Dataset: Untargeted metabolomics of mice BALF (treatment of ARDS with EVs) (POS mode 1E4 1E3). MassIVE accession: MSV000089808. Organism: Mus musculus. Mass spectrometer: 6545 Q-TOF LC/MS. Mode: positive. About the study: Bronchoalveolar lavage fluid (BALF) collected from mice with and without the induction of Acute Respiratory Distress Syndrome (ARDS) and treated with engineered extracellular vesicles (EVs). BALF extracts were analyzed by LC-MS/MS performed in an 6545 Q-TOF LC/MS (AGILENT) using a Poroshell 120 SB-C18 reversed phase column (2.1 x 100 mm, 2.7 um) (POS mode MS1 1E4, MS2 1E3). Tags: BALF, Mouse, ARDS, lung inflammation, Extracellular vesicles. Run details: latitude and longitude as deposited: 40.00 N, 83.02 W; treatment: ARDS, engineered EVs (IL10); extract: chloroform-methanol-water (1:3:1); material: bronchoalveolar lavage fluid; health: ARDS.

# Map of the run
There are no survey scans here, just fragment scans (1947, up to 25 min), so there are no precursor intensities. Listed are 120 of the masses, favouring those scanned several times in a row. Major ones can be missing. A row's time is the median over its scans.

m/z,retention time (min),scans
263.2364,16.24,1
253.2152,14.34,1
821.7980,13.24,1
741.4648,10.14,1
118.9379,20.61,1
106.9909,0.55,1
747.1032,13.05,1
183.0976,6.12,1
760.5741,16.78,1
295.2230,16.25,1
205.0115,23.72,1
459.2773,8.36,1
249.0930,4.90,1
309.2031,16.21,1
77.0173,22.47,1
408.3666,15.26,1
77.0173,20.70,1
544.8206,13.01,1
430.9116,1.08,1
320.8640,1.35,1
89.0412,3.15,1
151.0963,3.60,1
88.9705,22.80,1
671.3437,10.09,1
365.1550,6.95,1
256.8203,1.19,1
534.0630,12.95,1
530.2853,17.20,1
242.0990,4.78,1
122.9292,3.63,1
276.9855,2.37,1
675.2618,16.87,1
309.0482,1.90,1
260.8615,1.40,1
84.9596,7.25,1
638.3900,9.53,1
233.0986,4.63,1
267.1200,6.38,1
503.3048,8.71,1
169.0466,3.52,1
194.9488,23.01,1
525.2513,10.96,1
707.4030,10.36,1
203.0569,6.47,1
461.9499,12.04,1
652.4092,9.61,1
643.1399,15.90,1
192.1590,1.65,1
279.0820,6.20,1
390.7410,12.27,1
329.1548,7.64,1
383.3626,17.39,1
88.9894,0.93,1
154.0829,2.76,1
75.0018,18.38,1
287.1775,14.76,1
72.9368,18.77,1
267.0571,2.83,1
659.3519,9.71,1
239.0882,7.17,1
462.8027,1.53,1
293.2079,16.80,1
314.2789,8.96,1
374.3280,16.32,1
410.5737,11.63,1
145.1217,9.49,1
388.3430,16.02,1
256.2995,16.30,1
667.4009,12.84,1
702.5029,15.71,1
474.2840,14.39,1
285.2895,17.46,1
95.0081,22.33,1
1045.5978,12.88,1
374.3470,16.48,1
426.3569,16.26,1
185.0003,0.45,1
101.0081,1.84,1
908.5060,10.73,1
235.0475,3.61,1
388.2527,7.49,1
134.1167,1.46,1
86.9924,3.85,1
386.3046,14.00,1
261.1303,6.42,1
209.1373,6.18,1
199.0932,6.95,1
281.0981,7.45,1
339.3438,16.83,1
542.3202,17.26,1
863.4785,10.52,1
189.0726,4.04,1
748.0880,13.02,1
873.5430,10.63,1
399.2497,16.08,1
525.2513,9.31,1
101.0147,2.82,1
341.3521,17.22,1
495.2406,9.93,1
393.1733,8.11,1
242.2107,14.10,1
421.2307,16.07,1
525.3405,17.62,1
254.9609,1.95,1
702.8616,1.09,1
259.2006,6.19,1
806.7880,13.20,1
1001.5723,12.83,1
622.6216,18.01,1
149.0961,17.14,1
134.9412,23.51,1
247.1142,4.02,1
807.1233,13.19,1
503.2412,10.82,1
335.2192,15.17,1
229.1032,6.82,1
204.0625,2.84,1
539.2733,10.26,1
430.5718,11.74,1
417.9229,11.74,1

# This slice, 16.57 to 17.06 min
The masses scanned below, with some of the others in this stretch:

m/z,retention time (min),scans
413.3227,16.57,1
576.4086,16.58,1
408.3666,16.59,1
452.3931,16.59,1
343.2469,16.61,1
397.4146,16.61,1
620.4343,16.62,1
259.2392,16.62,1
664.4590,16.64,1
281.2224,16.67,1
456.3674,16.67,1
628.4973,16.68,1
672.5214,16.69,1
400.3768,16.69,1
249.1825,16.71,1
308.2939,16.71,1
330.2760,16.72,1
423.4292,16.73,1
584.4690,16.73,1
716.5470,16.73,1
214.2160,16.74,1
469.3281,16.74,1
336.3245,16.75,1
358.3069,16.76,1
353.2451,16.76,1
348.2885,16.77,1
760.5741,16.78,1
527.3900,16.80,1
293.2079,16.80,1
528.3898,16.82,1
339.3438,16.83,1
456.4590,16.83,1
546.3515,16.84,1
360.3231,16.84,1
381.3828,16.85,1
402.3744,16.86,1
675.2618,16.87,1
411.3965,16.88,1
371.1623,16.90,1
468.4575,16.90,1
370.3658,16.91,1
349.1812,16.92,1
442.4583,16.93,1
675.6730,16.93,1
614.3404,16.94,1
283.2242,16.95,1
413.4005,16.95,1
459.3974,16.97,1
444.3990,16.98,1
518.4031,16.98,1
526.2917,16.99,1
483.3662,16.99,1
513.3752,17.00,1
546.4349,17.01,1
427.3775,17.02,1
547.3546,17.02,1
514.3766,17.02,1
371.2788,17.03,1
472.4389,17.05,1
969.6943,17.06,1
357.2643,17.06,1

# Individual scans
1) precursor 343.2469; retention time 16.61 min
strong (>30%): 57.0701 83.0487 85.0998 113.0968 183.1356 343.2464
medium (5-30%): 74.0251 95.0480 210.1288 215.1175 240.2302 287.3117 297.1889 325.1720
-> Ion formula probably C19H35O5+.

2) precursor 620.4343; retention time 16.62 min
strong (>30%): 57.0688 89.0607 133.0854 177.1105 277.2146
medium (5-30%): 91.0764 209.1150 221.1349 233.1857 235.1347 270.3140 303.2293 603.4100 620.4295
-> Likely formula C32H58O10 ([M+NH4]+, ion C32H62NO10+). (p = 0.95).
Assigned peaks: 620.4295 C32H62NO10+ precursor; 603.4100 C32H59O10+ (NH3 lost); 303.2293 C20H31O2+; 277.2146 C18H29O2+; 270.3140 C18H40N+; 235.1347 C17H17N+•; 209.1150 C12H17O3+; 177.1105 C8H17O4+; 133.0854 C6H13O3+; 57.0688 C4H9+
Ranked candidates for C32H58O10 [M+NH4]+: Igepal CA, CC(C)(C)CC(C)(C)c1ccc(OCCOCCOCCOCCOCCOCCOCCOCCOCCO)cc1 48%; CCCCCCCCc1ccc(OCCOCCOCCOCCOCCOCCOCCOCCOCCO)cc1 10%; other 42%

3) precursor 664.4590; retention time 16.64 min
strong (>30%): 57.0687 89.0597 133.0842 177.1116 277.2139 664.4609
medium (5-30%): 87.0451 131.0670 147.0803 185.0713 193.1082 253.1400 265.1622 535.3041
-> Likely formula C34H62O11 ([M+NH4]+, ion C34H66NO11+). (p = 0.93).
Assigned peaks: 664.4609 C34H66NO11+ precursor; 277.2139 C18H29O2+; 265.1622 C12H25O6+; 177.1116 C8H17O4+; 147.0803 C10H11O+; 89.0597 C4H9O2+; 57.0687 C4H9+
Ranked candidates for C34H62O11 [M+NH4]+: Oxtoxynol-10, CC(C)(C)CC(C)(C)c1ccc(OCCOCCOCCOCCOCCOCCOCCOCCOCCOCCO)cc1 48%; CCCCCCCCc1ccc(OCCOCCOCCOCCOCCOCCOCCOCCOCCOCCO)cc1 10%; other 42%

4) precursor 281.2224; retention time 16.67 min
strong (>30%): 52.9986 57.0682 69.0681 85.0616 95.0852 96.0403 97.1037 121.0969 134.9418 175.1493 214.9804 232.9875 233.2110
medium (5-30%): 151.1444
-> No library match. Formula: undetermined.

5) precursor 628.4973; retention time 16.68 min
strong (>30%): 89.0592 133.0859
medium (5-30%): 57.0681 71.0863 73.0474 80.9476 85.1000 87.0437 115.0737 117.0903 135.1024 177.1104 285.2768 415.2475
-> Likely formula C32H66O10 ([M+NH4]+, ion C32H70NO10+). (p = 0.94).
Assigned peaks: 285.2768 C18H37O2+; 177.1104 C8H17O4+; 133.0859 C6H13O3+; 117.0903 C6H13O2+; 89.0592 C4H9O2+; 87.0437 C4H7O2+; 85.1000 C6H13+
Ranked candidates for C32H66O10 [M+NH4]+: CCCCCCCCCCCCCCOCCOCCOCCOCCOCCOCCOCCOCCOCCO 50%; other 50%

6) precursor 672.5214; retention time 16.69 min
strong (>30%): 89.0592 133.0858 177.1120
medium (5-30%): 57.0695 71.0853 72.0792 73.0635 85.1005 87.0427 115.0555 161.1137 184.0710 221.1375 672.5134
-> Likely formula C34H70O11 ([M+NH4]+, ion C34H74NO11+). (p = 0.75).
Assigned peaks: 221.1375 C10H21O5+; 177.1120 C8H17O4+; 133.0858 C6H13O3+; 89.0592 C4H9O2+; 87.0427 C4H7O2+; 85.1005 C6H13+; 73.0635 C4H9O+; 71.0853 C5H11+; 57.0695 C4H9+
Ranked candidates for C34H70O11 [M+NH4]+: CCCCCCCCCCCCCCOCCOCCOCCOCCOCCOCCOCCOCCOCCOCCO 38%; CCCCCCCOCCOCCOCCOCCOCCOCCOCCOCCOCCOCCOCCCCCCC 14%; CCCCCCCCOCCOCCOCCOCCOCCOCCOCCOCCOCCOCCOCCCCCC 5%; CCCCCCCCCCOCCOCCOCCOCCOCCOCCOCCOCCOCCOCCOCCCC 4%; other 39%

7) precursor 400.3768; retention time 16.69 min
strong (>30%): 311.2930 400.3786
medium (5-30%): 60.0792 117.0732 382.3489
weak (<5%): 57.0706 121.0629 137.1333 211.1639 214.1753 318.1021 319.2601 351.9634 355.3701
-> Ion formula probably C24H50NO3+. (p = 0.81).
Assigned peaks: 400.3786 C24H50NO3+ precursor; 311.2930 C20H39O2+ (C4H11NO lost)

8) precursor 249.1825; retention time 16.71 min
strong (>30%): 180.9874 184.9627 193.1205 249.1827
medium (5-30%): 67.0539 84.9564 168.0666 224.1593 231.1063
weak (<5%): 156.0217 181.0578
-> Ion formula probably C16H25O2+. This spectrum alone may not be enough to confirm it. Some main peaks are unassigned, so the spectrum may be mixed.

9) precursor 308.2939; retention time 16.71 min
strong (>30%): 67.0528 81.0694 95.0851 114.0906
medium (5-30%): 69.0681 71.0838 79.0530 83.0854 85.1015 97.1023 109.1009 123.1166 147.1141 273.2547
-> Ion formula C20H38NO+; adduct and structure open.

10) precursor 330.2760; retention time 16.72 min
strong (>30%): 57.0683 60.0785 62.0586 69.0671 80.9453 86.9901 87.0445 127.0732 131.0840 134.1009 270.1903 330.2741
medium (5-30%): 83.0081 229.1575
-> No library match. Formula: undetermined.

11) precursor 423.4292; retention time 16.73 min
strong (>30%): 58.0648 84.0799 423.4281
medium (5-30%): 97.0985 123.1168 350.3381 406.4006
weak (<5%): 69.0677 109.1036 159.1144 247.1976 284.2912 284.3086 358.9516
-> [M+H]+ of C27H54N2O; probably N-(2,2,6,6-tetramethylpiperidin-4-yl)octadecanamide, CCCCCCCCCCCCCCCCCC(=O)NC1CC(C)(C)NC(C)(C)C1 or a near isomer. (p = 0.74).
Assigned peaks: 423.4281 C27H55N2O+ precursor; 406.4006 C27H52NO+ (NH3 lost); 350.3381 C23H44NO+ (C4H11N lost); 123.1168 C9H15+; 84.0799 C5H10N+; 58.0648 C3H8N+

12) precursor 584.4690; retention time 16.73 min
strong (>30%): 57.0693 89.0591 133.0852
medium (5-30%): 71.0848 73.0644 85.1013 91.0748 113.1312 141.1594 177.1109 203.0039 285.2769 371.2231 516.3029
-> [M+NH4]+ of C30H62O9; a weak lead is CCCCCCCCCCCCCCOCCOCCOCCOCCOCCOCCOCCOCCO or something close to it. (p = 0.66).
Assigned peaks: 285.2769 C18H37O2+; 177.1109 C8H17O4+; 133.0852 C6H13O3+; 113.1312 C8H17+; 91.0748 C4H11O2+; 89.0591 C4H9O2+; 85.1013 C6H13+; 73.0644 C4H9O+; 71.0848 C5H11+; 57.0693 C4H9+

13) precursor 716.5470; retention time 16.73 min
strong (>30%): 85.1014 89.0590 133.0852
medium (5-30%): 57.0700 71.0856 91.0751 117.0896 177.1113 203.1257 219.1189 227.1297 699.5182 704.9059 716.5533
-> Likely formula C36H74O12 ([M+NH4]+, ion C36H78NO12+). (p = 0.75).
Assigned peaks: 716.5533 C36H78NO12+ precursor; 699.5182 C36H75O12+ (NH3 lost); 203.1257 C10H19O4+; 177.1113 C8H17O4+; 133.0852 C6H13O3+; 117.0896 C6H13O2+; 91.0751 C4H11O2+; 89.0590 C4H9O2+; 85.1014 C6H13+; 71.0856 C5H11+; 57.0700 C4H9+
Ranked candidates for C36H74O12 [M+NH4]+: CCCCCCCCCCCCCCOCCOCCOCCOCCOCCOCCOCCOCCOCCOCCOCCO 38%; CCCCCCCCCCCCOCC(CC)OCCOCCOCCOCCOCCOCCOCCOCCOCCOCCO 7%; other 55%

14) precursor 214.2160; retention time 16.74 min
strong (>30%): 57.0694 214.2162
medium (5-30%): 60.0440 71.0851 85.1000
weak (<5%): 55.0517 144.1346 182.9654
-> Ion formula C13H28NO+; adduct and structure open. (p = 1.00).
Assigned peaks: 214.2162 C13H28NO+ precursor; 85.1000 C6H13+; 71.0851 C5H11+; 60.0440 C2H6NO+; 57.0694 C4H9+

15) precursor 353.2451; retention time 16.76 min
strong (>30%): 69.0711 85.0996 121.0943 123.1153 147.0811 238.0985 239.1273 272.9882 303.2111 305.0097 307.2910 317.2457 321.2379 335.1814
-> Ion formula probably C22H34NaO2+. Another ion of the same compound would help confirm this.

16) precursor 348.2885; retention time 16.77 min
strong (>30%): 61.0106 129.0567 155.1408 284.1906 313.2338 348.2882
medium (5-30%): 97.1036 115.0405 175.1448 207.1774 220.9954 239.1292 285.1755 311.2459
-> Ion formula probably C22H38NO2+. Some main peaks are unassigned, so the spectrum may be mixed.

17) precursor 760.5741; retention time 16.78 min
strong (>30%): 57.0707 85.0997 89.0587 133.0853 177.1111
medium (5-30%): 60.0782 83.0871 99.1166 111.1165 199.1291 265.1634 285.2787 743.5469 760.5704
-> [M+NH4]+ of C38H78O13; a weak lead is CCCCCCCCCCCCCCOCCOCCOCCOCCOCCOCCOCCOCCOCCOCCOCCOCCO or something close to it. (p = 0.51).
Assigned peaks: 760.5704 C38H82NO13+ precursor; 743.5469 C38H79O13+ (NH3 lost); 285.2787 C18H37O2+; 265.1634 C12H25O6+; 177.1111 C8H17O4+; 133.0853 C6H13O3+; 111.1165 C8H15+; 99.1166 C7H15+; 89.0587 C4H9O2+
Ranked candidates for C38H78O13 [M+NH4]+: CCCCCCCCCCCCCCOCCOCCOCCOCCOCCOCCOCCOCCOCCOCCOCCOCCO 38%; CCCCCCCCCCCCCCCCOCCOCCOCCOCCOCC(O)COCC(O)COCCOCCOCCOCCO 9%; CCCCCCCCOCCOCCOCCOCCOCCOCCOCCOCCOCCOCCOCCOCCOCCCCCC 4%; other 49%

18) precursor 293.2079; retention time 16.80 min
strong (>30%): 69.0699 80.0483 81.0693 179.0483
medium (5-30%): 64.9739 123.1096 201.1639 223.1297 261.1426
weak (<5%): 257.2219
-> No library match. Formula: undetermined.

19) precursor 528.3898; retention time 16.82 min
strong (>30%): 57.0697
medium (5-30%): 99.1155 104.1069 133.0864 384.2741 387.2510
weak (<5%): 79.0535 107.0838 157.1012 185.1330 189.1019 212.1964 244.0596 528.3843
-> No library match. Formula: undetermined.

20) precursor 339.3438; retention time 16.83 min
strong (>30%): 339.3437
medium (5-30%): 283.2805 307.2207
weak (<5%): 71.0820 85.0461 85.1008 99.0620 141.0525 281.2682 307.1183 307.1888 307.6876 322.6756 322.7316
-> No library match. Formula: undetermined. Precursor loses C4H8 to 283.2805.

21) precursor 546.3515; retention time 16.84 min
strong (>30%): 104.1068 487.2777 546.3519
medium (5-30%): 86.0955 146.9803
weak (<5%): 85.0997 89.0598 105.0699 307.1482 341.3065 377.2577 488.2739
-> [M+Na]+ of LPC 18:0, C26H54NO7P; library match, given at the level the spectrum supports. Branching and the place of the chain on the backbone are not determined.
Assigned peaks: 546.3519 C26H54NNaO7P+ precursor; 487.2777 C23H45NaO7P+ (C3H9N lost); 146.9803 C2H5NaO4P+; 104.1068 C5H14NO+; 86.0955 C5H12N+; 85.0997 C6H13+

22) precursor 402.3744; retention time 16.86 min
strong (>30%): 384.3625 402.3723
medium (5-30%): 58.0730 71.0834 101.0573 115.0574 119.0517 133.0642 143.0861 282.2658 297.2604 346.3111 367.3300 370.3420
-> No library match. Ranked ion formulas (unconfirmed): C24H52NOS+, score 0.14. Precursor loses H2O to 384.3625.

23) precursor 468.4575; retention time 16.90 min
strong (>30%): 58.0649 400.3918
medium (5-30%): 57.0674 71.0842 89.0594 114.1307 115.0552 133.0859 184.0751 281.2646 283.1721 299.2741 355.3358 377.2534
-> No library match. Formula: undetermined.

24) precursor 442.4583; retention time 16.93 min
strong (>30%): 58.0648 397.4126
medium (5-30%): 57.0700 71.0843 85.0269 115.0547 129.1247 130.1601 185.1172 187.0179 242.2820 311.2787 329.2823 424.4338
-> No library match. Formula: undetermined.

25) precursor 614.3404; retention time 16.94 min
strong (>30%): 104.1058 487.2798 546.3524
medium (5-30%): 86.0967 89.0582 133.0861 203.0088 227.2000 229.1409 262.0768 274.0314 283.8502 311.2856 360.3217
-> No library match. Formula: undetermined.

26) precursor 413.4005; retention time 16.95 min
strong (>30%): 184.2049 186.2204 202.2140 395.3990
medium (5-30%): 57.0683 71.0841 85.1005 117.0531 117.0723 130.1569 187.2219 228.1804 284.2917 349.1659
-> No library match. Formula: undetermined.

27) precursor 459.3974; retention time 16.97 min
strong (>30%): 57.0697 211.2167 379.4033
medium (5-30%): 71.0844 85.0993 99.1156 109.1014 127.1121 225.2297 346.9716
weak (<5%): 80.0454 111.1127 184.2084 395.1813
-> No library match. Formula: undetermined.

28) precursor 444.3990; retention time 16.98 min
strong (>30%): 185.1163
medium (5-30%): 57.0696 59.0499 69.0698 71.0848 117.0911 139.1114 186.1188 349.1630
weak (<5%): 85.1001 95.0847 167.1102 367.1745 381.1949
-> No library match. Formula: undetermined.

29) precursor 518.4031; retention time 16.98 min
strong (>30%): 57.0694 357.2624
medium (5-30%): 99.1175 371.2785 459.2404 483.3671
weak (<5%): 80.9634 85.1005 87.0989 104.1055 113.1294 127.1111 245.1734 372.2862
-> Likely formula C28H52O7 ([M+NH4]+, ion C28H56NO7+). (p = 0.99). Likely class: Fatty Acyls.
Assigned peaks: 483.3671 C28H51O6+ (H2O + NH3 lost); 371.2785 C21H39O5+; 357.2624 C20H37O5+; 85.1005 C6H13+; 57.0694 C4H9+
Ranked candidates for C28H52O7 [M+NH4]+: CCCCC(CC)C(=O)OCC(CO)(COC(=O)C(CC)CCC)COC(=O)C(CC)CCCC (in silico) 16%; CCCCC(CC)C(=O)OCC(O)C(COC(=O)C(CC)CCCC)OC(=O)C(CC)CCCC 7%; other 77%

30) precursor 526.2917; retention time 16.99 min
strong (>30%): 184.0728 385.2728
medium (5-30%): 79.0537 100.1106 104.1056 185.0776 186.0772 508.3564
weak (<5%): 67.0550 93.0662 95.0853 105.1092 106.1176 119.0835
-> Ion formula C27H45NO7P+; adduct and structure open. (p = 0.96).
Assigned peaks: 385.2728 C25H37O3+; 184.0728 C5H15NO4P+; 104.1056 C5H14NO+; 100.1106 C6H14N+; 79.0537 C6H7+

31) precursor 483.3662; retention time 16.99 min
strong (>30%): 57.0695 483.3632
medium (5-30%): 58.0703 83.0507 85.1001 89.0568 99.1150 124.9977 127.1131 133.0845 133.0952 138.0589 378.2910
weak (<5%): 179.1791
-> Appears at about the same time as scan 29, and together they fit one molecule, C28H52O7, as [M+NH4]+ there and [M+H-H2O]+ here. From this scan alone: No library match. Formula: undetermined.

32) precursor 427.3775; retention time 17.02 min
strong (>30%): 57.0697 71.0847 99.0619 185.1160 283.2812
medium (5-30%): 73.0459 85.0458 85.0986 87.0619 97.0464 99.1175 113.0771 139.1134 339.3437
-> Likely formula C26H50O4 ([M+H]+, ion C26H51O4+). Some main peaks are unassigned, so the spectrum may be mixed.

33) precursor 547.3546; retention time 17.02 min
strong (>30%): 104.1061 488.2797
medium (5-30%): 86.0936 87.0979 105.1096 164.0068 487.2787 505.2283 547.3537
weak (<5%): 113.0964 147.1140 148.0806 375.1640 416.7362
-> Ion formula C26H54NNaO7P+; adduct and structure open. The selected precursor is its M+1 isotope peak.

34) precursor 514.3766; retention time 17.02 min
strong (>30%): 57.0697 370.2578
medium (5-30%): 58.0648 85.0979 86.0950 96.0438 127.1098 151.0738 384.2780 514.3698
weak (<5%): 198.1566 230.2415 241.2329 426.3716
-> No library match. Formula: undetermined.

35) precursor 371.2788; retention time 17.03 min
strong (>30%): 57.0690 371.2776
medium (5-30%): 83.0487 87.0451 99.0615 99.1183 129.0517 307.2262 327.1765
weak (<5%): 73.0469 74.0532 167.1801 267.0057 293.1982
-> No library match. Ranked ion formulas (unconfirmed): C21H39O5+, score 0.20.

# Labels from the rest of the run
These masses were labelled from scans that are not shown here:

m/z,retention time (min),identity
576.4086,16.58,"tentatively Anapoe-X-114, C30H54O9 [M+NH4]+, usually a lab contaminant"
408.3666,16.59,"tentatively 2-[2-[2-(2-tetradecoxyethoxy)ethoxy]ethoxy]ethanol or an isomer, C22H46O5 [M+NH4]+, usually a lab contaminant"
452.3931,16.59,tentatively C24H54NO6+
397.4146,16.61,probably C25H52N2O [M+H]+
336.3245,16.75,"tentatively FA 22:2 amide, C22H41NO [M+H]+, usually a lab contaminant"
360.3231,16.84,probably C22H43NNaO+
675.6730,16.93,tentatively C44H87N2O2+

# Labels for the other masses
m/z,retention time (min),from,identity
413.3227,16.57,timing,"probably [M+Na]+ of the molecule that gives 408.3666 (C22H46O5), usually a lab contaminant"
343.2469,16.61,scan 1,tentatively C19H35O5+
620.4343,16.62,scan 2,probably C32H58O10 [M+NH4]+
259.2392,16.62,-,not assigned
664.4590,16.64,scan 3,probably C34H62O11 [M+NH4]+
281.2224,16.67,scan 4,not assigned
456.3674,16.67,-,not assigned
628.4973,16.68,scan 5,probably C32H66O10 [M+NH4]+
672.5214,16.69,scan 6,probably C34H70O11 [M+NH4]+
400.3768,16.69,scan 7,tentatively C24H50NO3+
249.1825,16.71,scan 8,tentatively C16H25O2+ (the spectrum may be mixed)
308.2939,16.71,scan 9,probably C20H38NO+
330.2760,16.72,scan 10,not assigned
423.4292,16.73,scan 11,"likely N-(2,2,6,6-tetramethylpiperidin-4-yl)octadecanamide or an isomer, C27H54N2O [M+H]+, usually a lab contaminant"
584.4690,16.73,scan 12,"tentatively CCCCCCCCCCCCCCOCCOCCOCCOCCOCCOCCOCCOCCO or an isomer, C30H62O9 [M+NH4]+, usually a lab contaminant"
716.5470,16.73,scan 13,probably C36H74O12 [M+NH4]+
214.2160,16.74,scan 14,C13H28NO+
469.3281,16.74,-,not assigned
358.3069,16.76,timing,"probably [M+Na]+ of the molecule that gives 336.3245 (tentatively FA 22:2 amide), usually a lab contaminant"
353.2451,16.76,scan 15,tentatively C22H34NaO2+
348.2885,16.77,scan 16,tentatively C22H38NO2+ (the spectrum may be mixed)
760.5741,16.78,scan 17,"tentatively CCCCCCCCCCCCCCOCCOCCOCCOCCOCCOCCOCCOCCOCCOCCOCCOCCO or an isomer, C38H78O13 [M+NH4]+, usually a lab contaminant"
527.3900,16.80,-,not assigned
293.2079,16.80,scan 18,not assigned
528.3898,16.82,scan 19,not assigned
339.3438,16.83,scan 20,not assigned
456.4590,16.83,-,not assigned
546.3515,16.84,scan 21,"putatively LPC 18:0, C26H54NO7P [M+Na]+"
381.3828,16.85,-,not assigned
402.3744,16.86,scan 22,not assigned
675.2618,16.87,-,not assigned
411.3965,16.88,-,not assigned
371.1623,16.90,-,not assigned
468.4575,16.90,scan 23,not assigned
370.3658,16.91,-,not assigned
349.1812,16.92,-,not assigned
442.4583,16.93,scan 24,not assigned
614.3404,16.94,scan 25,not assigned
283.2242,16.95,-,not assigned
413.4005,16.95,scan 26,not assigned
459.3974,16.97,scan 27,not assigned
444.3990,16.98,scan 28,not assigned
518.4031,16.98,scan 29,probably C28H52O7 [M+NH4]+
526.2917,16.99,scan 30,C27H45NO7P+
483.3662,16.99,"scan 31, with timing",probably [M+H-H2O]+ of the molecule that gives 518.4031 (C28H52O7)
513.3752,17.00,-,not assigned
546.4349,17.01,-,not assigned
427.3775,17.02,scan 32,probably C26H50O4 [M+H]+ (the spectrum may be mixed)
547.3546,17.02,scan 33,perhaps an isotope peak of C26H54NNaO7P+
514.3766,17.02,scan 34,not assigned
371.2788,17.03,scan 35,not assigned
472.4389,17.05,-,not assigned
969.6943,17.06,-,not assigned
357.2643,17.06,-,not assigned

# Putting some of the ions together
- At 16.59 min, 2 masses probably come from one molecule, tentatively 2-[2-[2-(2-tetradecoxyethoxy)ethoxy]ethoxy]ethanol or an isomer (C22H46O5), usually a lab contaminant: 408.3666 [M+NH4]+ and 413.3227 [M+Na]+.
- At 16.75 min, 2 masses probably come from one molecule, tentatively FA 22:2 amide (C22H41NO), usually a lab contaminant: 336.3245 [M+H]+ and 358.3069 [M+Na]+.
- At 16.98 min, 2 masses probably come from one molecule, C28H52O7: 518.4031 [M+NH4]+ and 483.3662 [M+H-H2O]+.